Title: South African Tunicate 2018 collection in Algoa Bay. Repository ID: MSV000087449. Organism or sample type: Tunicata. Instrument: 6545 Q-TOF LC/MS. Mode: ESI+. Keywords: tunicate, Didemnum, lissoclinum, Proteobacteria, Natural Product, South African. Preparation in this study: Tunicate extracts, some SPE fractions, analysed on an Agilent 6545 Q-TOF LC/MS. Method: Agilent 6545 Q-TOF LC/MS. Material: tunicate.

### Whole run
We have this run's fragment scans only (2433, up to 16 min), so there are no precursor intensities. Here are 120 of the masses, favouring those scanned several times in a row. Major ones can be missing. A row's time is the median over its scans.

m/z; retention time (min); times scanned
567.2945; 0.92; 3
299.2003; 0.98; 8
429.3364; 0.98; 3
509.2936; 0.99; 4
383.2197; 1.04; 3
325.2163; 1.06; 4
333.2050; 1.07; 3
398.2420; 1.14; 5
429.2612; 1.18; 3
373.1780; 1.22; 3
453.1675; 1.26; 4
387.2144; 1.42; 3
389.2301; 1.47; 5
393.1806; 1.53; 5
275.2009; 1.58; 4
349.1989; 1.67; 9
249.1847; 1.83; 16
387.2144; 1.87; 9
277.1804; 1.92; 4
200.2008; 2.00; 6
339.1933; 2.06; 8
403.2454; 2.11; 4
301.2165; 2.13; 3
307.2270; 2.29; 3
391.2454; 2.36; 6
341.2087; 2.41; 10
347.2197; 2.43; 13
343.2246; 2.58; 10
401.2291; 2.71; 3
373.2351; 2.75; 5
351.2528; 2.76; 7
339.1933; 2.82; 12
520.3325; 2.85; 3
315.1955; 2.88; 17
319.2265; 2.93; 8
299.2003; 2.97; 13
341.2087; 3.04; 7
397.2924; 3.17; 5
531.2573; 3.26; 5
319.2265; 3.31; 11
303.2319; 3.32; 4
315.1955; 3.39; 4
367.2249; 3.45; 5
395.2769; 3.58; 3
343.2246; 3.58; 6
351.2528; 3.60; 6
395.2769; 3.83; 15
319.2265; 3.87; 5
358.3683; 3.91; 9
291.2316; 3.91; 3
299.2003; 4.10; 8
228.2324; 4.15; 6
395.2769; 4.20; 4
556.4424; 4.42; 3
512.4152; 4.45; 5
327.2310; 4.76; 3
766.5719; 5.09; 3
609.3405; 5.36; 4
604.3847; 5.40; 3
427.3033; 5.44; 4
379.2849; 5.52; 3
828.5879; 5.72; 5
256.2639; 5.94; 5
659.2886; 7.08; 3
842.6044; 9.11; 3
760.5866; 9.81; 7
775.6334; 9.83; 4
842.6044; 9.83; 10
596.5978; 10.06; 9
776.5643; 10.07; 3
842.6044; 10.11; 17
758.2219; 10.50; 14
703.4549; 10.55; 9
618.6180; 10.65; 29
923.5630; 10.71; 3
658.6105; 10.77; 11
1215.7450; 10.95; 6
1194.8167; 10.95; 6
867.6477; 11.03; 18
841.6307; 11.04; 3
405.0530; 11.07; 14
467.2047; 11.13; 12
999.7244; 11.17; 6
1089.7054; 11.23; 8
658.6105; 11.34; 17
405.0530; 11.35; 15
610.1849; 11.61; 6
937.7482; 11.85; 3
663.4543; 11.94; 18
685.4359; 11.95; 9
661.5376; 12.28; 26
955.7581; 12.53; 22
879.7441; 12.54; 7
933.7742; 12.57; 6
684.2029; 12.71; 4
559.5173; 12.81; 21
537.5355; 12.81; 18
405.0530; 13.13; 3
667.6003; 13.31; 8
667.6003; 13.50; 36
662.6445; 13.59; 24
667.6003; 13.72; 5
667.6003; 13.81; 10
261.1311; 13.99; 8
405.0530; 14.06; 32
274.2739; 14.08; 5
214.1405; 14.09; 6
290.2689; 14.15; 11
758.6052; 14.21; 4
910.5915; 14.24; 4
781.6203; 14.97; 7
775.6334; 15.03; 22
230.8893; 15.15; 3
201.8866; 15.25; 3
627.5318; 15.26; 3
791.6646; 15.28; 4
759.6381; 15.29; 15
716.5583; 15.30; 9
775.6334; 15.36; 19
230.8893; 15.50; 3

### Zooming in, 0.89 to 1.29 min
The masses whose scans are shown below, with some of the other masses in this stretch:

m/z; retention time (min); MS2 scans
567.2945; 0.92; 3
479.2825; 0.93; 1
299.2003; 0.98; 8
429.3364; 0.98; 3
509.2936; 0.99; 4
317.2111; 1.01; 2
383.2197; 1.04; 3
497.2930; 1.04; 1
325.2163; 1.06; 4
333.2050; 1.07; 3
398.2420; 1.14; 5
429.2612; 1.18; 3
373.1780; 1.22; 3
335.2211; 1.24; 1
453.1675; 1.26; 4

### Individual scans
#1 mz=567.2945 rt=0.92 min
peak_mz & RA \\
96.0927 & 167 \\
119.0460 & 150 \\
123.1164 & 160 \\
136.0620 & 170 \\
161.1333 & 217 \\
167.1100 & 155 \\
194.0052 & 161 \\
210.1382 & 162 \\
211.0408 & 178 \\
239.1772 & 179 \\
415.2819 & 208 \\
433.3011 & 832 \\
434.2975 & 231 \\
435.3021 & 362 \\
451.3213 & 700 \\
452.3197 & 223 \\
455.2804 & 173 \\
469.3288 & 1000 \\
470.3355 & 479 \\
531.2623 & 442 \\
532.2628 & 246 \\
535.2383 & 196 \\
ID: Small ions: 123.1164 C9H15+. No formula scored well. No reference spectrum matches.

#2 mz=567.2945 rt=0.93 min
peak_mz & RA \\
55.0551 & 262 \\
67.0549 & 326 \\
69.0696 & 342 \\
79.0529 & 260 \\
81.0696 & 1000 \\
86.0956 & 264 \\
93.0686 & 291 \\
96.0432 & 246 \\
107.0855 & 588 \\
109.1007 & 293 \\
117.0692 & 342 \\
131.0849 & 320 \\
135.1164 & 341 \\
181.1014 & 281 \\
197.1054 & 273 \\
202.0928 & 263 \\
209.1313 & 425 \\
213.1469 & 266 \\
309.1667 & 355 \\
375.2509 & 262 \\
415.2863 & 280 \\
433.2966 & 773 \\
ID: Small ions: 135.1164 C10H15+, 131.0849 C10H11+, 117.0692 C9H9+, 109.1007 C8H13+, 107.0855 C8H11+, 86.0956 C5H12N+, 81.0696 C6H9+, 69.0696 C5H9+, 67.0549 C5H7+, 55.0551 C4H7+. No formula scored well. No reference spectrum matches.

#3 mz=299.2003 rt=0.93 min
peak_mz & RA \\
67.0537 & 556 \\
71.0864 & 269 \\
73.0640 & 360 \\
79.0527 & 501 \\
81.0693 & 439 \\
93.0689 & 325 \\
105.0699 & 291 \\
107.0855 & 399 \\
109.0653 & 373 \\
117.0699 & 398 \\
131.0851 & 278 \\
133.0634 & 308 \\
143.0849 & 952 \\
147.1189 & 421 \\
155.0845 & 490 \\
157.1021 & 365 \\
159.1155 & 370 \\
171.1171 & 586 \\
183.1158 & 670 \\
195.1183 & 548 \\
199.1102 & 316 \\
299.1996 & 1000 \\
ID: Small ions: 171.1171 C13H15+, 143.0849 C11H11+, 131.0851 C10H11+, 117.0699 C9H9+, 109.0653 C7H9O+, 107.0855 C8H11+, 105.0699 C8H9+, 93.0689 C7H9+, 81.0693 C6H9+, 67.0537 C5H7+. No formula scored well. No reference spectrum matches.

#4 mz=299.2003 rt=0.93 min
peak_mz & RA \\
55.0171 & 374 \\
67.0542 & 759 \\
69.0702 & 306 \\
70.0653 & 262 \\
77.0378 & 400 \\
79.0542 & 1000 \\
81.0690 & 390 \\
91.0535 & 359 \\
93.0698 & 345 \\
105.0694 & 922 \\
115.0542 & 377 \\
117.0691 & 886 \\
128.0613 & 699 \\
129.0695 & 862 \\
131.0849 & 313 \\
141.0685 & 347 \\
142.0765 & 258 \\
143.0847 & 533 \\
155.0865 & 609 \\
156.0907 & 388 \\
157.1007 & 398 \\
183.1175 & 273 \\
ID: Small ions: 157.1007 C12H13+, 143.0847 C11H11+, 131.0849 C10H11+, 129.0695 C10H9+, 117.0691 C9H9+, 115.0542 C9H7+, 105.0694 C8H9+, 93.0698 C7H9+, 91.0535 C7H7+, 81.0690 C6H9+, 79.0542 C6H7+, 77.0378 C6H5+, 70.0653 C4H8N+, 69.0702 C5H9+, 67.0542 C5H7+, 55.0171 C3H3O+. No formula scored well. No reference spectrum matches.

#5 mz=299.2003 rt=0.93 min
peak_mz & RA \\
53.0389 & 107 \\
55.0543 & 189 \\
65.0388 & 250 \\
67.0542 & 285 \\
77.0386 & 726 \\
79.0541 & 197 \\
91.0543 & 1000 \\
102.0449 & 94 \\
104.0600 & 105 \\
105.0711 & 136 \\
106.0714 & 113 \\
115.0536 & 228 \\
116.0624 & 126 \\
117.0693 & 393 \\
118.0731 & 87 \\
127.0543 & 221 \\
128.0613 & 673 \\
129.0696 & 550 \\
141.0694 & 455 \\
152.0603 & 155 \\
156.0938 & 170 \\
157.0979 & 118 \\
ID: Ion formula C20H27O2+; adduct and structure open. Confidence 1.00.
Annotated peaks:
53.0389 C4H5+
55.0543 C4H7+
65.0388 C5H5+
67.0542 C5H7+
77.0386 C6H5+
79.0541 C6H7+
91.0543 C7H7+
115.0536 C9H7+
116.0624 C9H8+•
117.0693 C9H9+
127.0543 C10H7+
128.0613 C10H8+•
129.0696 C10H9+
141.0694 C11H9+
156.0938 C12H12+•

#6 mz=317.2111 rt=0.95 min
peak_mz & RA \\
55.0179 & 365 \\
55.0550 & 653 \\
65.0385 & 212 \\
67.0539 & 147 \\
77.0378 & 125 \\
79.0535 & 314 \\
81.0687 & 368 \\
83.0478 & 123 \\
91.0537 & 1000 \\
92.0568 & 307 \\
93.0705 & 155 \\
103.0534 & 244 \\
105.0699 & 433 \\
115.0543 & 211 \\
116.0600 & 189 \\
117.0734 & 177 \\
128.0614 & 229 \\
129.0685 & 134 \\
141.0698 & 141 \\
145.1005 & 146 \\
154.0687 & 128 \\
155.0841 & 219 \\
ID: Ion formula C20H29O3+; adduct and structure open. Confidence 1.00.
Ranked candidates:
PGI2, CCCCCC(O)C=CC1C(O)CC2OC(=CCCCC(=O)O)CC21 as [M+H-2H2O]+: 0.04
15-deoxy-PGJ2, CCCCCC=CC=C1C(=O)C=CC1CC=CCCCC(=O)O as [M+H]+: 0.04
Prostaglandin H2, CCCCCC(O)C=CC1C2CC(OO2)C1CC=CCCCC(=O)O as [M+H-2H2O]+: 0.03
something else: 0.89
Annotated peaks:
55.0179 C3H3O+
55.0550 C4H7+
65.0385 C5H5+
67.0539 C5H7+
77.0378 C6H5+
79.0535 C6H7+
91.0537 C7H7+
93.0705 C7H9+
103.0534 C8H7+
105.0699 C8H9+
115.0543 C9H7+
128.0614 C10H8+•
141.0698 C11H9+
145.1005 C11H13+

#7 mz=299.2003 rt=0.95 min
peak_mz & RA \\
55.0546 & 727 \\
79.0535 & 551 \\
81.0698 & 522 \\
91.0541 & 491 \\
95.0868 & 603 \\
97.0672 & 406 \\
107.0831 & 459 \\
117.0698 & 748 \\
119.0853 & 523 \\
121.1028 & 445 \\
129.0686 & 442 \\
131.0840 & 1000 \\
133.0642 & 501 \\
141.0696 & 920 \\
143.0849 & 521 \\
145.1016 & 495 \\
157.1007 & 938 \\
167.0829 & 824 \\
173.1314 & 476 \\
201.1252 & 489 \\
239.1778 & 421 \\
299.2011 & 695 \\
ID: Ion formula C20H27O2+; adduct and structure open. Confidence 0.99.
Annotated peaks:
55.0546 C4H7+
79.0535 C6H7+
81.0698 C6H9+
91.0541 C7H7+
117.0698 C9H9+
119.0853 C9H11+
133.0642 C9H9O+
141.0696 C11H9+
143.0849 C11H11+
145.1016 C11H13+
157.1007 C12H13+
173.1314 C13H17+
299.2011 C20H27O2+ (precursor)

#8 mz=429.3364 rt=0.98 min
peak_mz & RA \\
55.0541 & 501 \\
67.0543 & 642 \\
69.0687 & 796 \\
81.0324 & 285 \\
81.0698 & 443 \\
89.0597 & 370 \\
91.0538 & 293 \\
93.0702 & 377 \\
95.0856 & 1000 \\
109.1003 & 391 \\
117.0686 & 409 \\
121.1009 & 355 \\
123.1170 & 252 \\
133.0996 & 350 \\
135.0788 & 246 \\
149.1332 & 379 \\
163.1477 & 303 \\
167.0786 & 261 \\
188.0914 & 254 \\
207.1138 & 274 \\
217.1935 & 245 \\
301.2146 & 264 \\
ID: Small ions: 163.1477 C12H19+, 149.1332 C11H17+, 123.1170 C9H15+, 121.1009 C9H13+, 109.1003 C8H13+, 95.0856 C7H11+, 93.0702 C7H9+, 91.0538 C7H7+, 89.0597 C4H9O2+, 81.0698 C6H9+, 67.0543 C5H7+, 55.0541 C4H7+. No formula scored well. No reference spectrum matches.

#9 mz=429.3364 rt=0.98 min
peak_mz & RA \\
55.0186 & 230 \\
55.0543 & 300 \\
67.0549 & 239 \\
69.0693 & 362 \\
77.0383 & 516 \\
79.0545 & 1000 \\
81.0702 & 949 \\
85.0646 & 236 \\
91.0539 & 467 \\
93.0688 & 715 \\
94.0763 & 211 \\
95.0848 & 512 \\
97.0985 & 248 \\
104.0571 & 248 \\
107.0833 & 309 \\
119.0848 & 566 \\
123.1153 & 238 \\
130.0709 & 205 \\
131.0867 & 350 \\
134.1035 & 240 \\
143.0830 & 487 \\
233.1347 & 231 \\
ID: Ion formula C28H45O3+; adduct and structure open. Confidence 1.00.
Annotated peaks:
55.0186 C3H3O+
55.0543 C4H7+
67.0549 C5H7+
69.0693 C5H9+
77.0383 C6H5+
79.0545 C6H7+
81.0702 C6H9+
85.0646 C5H9O+
91.0539 C7H7+
95.0848 C7H11+
119.0848 C9H11+

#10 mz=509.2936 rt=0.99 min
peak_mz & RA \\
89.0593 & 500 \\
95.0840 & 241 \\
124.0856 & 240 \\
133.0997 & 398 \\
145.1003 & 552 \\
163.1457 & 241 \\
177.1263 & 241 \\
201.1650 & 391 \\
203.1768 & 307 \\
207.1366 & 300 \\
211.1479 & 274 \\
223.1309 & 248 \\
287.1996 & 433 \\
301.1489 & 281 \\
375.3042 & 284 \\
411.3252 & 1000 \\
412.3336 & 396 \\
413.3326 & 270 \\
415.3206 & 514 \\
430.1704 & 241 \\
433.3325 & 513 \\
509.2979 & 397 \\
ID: Ion formula probably C28H45O6S+. Confidence 0.57.
Annotated peaks:
145.1003 C11H13+
177.1263 C12H17O+
211.1479 C16H19+
287.1996 C19H27O2+
411.3252 C28H43O2+ (H2O4S lost)
412.3336 C28H44O2+•
415.3206 C27H43O3+ (CH2O3S lost)
433.3325 C27H45O4+ (CO2S lost)
509.2979 C28H45O6S+ (precursor)

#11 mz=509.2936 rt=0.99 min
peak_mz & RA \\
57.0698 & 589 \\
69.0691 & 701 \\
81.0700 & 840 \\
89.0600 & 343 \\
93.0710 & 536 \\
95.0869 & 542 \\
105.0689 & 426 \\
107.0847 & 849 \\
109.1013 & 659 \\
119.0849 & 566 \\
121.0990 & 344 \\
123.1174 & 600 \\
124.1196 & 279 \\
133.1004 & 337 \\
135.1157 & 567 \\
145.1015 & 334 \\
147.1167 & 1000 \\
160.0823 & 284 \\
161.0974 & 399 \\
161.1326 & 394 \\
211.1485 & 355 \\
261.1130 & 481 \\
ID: Small ions: 161.1326 C12H17+, 147.1167 C11H15+, 145.1015 C11H13+, 133.1004 C10H13+, 123.1174 C9H15+, 119.0849 C9H11+, 109.1013 C8H13+, 107.0847 C8H11+, 105.0689 C8H9+, 89.0600 C4H9O2+, 81.0700 C6H9+, 69.0691 C5H9+, 57.0698 C4H9+. No formula scored well. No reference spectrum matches.

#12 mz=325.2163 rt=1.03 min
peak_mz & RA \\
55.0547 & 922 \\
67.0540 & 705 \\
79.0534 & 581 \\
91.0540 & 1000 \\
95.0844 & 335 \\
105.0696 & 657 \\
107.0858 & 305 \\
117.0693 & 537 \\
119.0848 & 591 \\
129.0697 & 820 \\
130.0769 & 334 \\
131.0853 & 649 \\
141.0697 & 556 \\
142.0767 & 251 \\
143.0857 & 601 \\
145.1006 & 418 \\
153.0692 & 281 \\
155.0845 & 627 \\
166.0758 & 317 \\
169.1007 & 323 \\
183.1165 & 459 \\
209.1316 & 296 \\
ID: Ion formula C22H29O2+; adduct and structure open. Confidence 1.00.
Annotated peaks:
55.0547 C4H7+
67.0540 C5H7+
79.0534 C6H7+
91.0540 C7H7+
105.0696 C8H9+
107.0858 C8H11+
117.0693 C9H9+
119.0848 C9H11+
129.0697 C10H9+
130.0769 C10H10+•
131.0853 C10H11+
141.0697 C11H9+
142.0767 C11H10+•
143.0857 C11H11+
145.1006 C11H13+
153.0692 C12H9+
155.0845 C12H11+
169.1007 C13H13+
183.1165 C14H15+
209.1316 C16H17+

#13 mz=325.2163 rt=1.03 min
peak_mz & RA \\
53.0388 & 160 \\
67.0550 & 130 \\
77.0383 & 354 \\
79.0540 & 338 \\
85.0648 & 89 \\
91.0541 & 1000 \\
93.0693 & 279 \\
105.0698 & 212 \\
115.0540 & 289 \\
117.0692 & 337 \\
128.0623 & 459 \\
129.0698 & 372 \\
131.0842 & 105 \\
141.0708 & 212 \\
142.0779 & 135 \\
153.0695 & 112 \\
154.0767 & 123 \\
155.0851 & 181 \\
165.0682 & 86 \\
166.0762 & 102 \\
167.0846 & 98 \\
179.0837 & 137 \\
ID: Likely formula C22H28O2 ([M+H]+, ion C22H29O2+). Confidence 0.79.
Annotated peaks:
53.0388 C4H5+
67.0550 C5H7+
77.0383 C6H5+
79.0540 C6H7+
85.0648 C5H9O+
91.0541 C7H7+
93.0693 C7H9+
105.0698 C8H9+
115.0540 C9H7+
117.0692 C9H9+
128.0623 C10H8+•
129.0698 C10H9+
142.0779 C11H10+•
153.0695 C12H9+
154.0767 C12H10+•
155.0851 C12H11+
167.0846 C13H11+

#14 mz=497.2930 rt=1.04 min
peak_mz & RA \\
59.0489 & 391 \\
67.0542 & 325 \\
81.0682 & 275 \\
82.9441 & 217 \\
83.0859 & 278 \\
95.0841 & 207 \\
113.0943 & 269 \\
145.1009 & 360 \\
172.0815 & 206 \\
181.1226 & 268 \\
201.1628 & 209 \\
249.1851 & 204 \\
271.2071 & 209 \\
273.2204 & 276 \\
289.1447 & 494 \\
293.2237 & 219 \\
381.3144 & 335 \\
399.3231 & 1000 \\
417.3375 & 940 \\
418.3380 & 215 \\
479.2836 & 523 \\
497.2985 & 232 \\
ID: Losses from the precursor: H2O to 479.2836, SO3 to 417.3375. Small ions: 145.1009 C11H13+, 83.0859 C6H11+, 67.0542 C5H7+, 59.0489 C3H7O+. No formula scored well. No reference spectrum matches.

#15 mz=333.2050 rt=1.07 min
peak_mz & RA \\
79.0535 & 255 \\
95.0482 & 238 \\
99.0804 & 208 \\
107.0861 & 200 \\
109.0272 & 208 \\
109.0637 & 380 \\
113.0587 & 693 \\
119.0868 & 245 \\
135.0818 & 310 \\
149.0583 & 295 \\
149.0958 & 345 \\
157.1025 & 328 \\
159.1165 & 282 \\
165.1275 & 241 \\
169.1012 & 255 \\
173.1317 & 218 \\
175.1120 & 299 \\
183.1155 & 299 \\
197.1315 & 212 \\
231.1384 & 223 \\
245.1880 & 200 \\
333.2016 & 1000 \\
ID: Small ions: 173.1317 C13H17+, 169.1012 C13H13+, 165.1275 C11H17O+, 159.1165 C12H15+, 107.0861 C8H11+, 99.0804 C6H11O+, 79.0535 C6H7+. No formula scored well. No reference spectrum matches.

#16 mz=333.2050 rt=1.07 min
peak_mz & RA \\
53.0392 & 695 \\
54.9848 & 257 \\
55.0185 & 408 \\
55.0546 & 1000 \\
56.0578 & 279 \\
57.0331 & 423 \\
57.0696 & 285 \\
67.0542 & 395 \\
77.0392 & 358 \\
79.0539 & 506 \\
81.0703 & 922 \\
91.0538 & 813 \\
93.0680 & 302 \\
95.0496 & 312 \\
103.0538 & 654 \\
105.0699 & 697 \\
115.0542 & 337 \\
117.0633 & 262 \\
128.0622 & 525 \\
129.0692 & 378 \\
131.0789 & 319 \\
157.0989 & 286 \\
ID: Likely formula C20H28O4 ([M+H]+, ion C20H29O4+). Confidence 0.91.
Ranked candidates for C20H28O4 [M+H]+:
C=CC(O)C#CC#CC(O)C=CCCCCCCCCOC(C)=O: 0.13
C=CC(O)C#CC#CCCCCCCCC=CC(O)COC(C)=O: 0.07
something else: 0.80
Annotated peaks:
53.0392 C4H5+
55.0185 C3H3O+
55.0546 C4H7+
57.0331 C3H5O+
57.0696 C4H9+
67.0542 C5H7+
77.0392 C6H5+
79.0539 C6H7+
81.0703 C6H9+
91.0538 C7H7+
95.0496 C6H7O+
103.0538 C8H7+
105.0699 C8H9+
115.0542 C9H7+
128.0622 C10H8+•
129.0692 C10H9+

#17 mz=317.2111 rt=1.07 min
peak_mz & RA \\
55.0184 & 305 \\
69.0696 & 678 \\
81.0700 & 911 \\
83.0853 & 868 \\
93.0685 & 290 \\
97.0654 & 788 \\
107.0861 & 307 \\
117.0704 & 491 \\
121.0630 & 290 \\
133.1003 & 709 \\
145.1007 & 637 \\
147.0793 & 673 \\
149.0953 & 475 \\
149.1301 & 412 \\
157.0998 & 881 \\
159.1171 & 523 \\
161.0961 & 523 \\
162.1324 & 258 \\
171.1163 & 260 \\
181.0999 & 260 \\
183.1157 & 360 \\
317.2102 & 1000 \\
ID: Ion formula C20H29O3+; adduct and structure open. Confidence 1.00.
Annotated peaks:
55.0184 C3H3O+
69.0696 C5H9+
81.0700 C6H9+
83.0853 C6H11+
97.0654 C6H9O+
107.0861 C8H11+
117.0704 C9H9+
133.1003 C10H13+
145.1007 C11H13+
149.0953 C10H13O+
159.1171 C12H15+
161.0961 C11H13O+
171.1163 C13H15+
183.1157 C14H15+
317.2102 C20H29O3+ (precursor)

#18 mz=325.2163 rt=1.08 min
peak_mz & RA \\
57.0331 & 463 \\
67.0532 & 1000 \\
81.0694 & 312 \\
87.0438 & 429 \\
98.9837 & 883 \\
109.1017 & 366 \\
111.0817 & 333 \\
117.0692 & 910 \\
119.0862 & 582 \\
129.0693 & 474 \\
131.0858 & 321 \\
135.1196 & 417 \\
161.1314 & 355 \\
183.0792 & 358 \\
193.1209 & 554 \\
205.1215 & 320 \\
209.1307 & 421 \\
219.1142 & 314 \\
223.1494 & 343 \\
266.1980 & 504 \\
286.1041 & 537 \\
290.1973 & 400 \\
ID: Ion formula probably C22H29O2+.

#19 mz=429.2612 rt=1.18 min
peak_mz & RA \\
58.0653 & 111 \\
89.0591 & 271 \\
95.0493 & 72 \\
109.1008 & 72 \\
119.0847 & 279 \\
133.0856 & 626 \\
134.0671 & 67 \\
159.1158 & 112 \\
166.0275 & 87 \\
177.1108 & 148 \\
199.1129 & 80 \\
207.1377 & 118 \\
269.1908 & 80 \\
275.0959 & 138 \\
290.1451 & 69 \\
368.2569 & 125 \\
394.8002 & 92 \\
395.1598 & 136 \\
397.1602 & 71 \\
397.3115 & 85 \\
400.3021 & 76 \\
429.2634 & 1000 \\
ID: Ion formula probably C24H38NaO5+. This scan alone may not settle the call. Confidence 0.79.
Annotated peaks:
95.0493 C6H7O+
109.1008 C8H13+
119.0847 C9H11+
159.1158 C12H15+
207.1377 C13H19O2+
269.1908 C19H25O+
368.2569 C21H36O5+•
429.2634 C24H38NaO5+ (precursor)

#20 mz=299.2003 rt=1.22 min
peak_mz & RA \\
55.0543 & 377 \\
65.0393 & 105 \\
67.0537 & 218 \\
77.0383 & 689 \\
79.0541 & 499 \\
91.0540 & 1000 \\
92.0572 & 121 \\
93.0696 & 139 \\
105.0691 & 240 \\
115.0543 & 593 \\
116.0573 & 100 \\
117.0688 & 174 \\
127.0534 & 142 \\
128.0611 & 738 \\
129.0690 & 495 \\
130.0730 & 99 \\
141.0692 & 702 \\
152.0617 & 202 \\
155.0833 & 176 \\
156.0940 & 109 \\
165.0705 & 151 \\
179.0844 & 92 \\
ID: Ion formula C20H27O2+; adduct and structure open. Confidence 1.00.
Annotated peaks:
55.0543 C4H7+
65.0393 C5H5+
67.0537 C5H7+
77.0383 C6H5+
79.0541 C6H7+
91.0540 C7H7+
93.0696 C7H9+
105.0691 C8H9+
115.0543 C9H7+
127.0534 C10H7+
128.0611 C10H8+•
129.0690 C10H9+
141.0692 C11H9+
152.0617 C12H8+•
156.0940 C12H12+•

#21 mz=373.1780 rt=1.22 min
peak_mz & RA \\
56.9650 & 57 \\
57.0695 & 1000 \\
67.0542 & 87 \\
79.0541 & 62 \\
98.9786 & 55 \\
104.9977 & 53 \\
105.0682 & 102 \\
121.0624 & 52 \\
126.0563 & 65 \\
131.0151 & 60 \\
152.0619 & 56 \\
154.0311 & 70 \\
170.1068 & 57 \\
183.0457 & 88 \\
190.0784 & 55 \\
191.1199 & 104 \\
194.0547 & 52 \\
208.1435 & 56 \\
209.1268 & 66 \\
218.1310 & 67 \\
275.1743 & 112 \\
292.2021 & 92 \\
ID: Ion formula C20H30KO4+; adduct and structure open. This ion alone may not settle the call. Confidence 0.90.
Annotated peaks:
57.0695 C4H9+
67.0542 C5H7+
79.0541 C6H7+
191.1199 C11H20K+

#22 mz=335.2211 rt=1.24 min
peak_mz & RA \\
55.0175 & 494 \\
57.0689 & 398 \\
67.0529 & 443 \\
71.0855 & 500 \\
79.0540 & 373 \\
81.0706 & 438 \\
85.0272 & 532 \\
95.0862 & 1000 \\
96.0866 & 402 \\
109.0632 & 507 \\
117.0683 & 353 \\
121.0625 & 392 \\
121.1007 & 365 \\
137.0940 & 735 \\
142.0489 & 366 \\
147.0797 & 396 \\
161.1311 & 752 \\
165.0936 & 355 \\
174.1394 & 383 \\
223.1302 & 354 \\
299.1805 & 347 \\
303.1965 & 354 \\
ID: Ion formula C20H31O4+; adduct and structure open.

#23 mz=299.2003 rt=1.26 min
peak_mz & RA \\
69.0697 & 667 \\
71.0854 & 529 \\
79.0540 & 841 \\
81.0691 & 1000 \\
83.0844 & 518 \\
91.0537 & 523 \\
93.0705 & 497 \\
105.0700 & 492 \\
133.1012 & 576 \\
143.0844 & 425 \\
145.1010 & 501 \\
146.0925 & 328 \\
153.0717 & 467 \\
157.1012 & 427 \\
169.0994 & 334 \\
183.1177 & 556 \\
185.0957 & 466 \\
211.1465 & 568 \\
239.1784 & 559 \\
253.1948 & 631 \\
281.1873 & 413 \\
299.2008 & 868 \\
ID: Ion formula C20H27O2+; adduct and structure open. Confidence 1.00.
Annotated peaks:
69.0697 C5H9+
71.0854 C5H11+
79.0540 C6H7+
81.0691 C6H9+
91.0537 C7H7+
93.0705 C7H9+
105.0700 C8H9+
133.1012 C10H13+
143.0844 C11H11+
145.1010 C11H13+
157.1012 C12H13+
183.1177 C14H15+
185.0957 C13H13O+
239.1784 C18H23+ (C2H4O2 lost)
253.1948 C19H25+ (CH2O2 lost)
299.2008 C20H27O2+ (precursor)

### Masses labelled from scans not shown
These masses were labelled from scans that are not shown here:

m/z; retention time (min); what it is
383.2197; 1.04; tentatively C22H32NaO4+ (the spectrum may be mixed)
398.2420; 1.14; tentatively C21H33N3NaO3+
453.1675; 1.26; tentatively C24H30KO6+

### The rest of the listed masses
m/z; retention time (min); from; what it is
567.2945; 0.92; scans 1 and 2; unassigned
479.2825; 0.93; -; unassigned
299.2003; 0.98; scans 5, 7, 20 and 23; C20H27O2+
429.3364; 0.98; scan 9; C28H45O3+
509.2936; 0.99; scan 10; tentatively C28H45O6S+
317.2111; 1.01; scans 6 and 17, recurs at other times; C20H29O3+ (perhaps background, or a peak's tail)
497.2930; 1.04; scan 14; unassigned
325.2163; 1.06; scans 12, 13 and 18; probably C22H28O2 [M+H]+
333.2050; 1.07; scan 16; probably C20H28O4 [M+H]+
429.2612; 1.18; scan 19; tentatively C24H38NaO5+
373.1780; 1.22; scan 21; probably C20H30KO4+
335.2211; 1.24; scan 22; probably C20H31O4+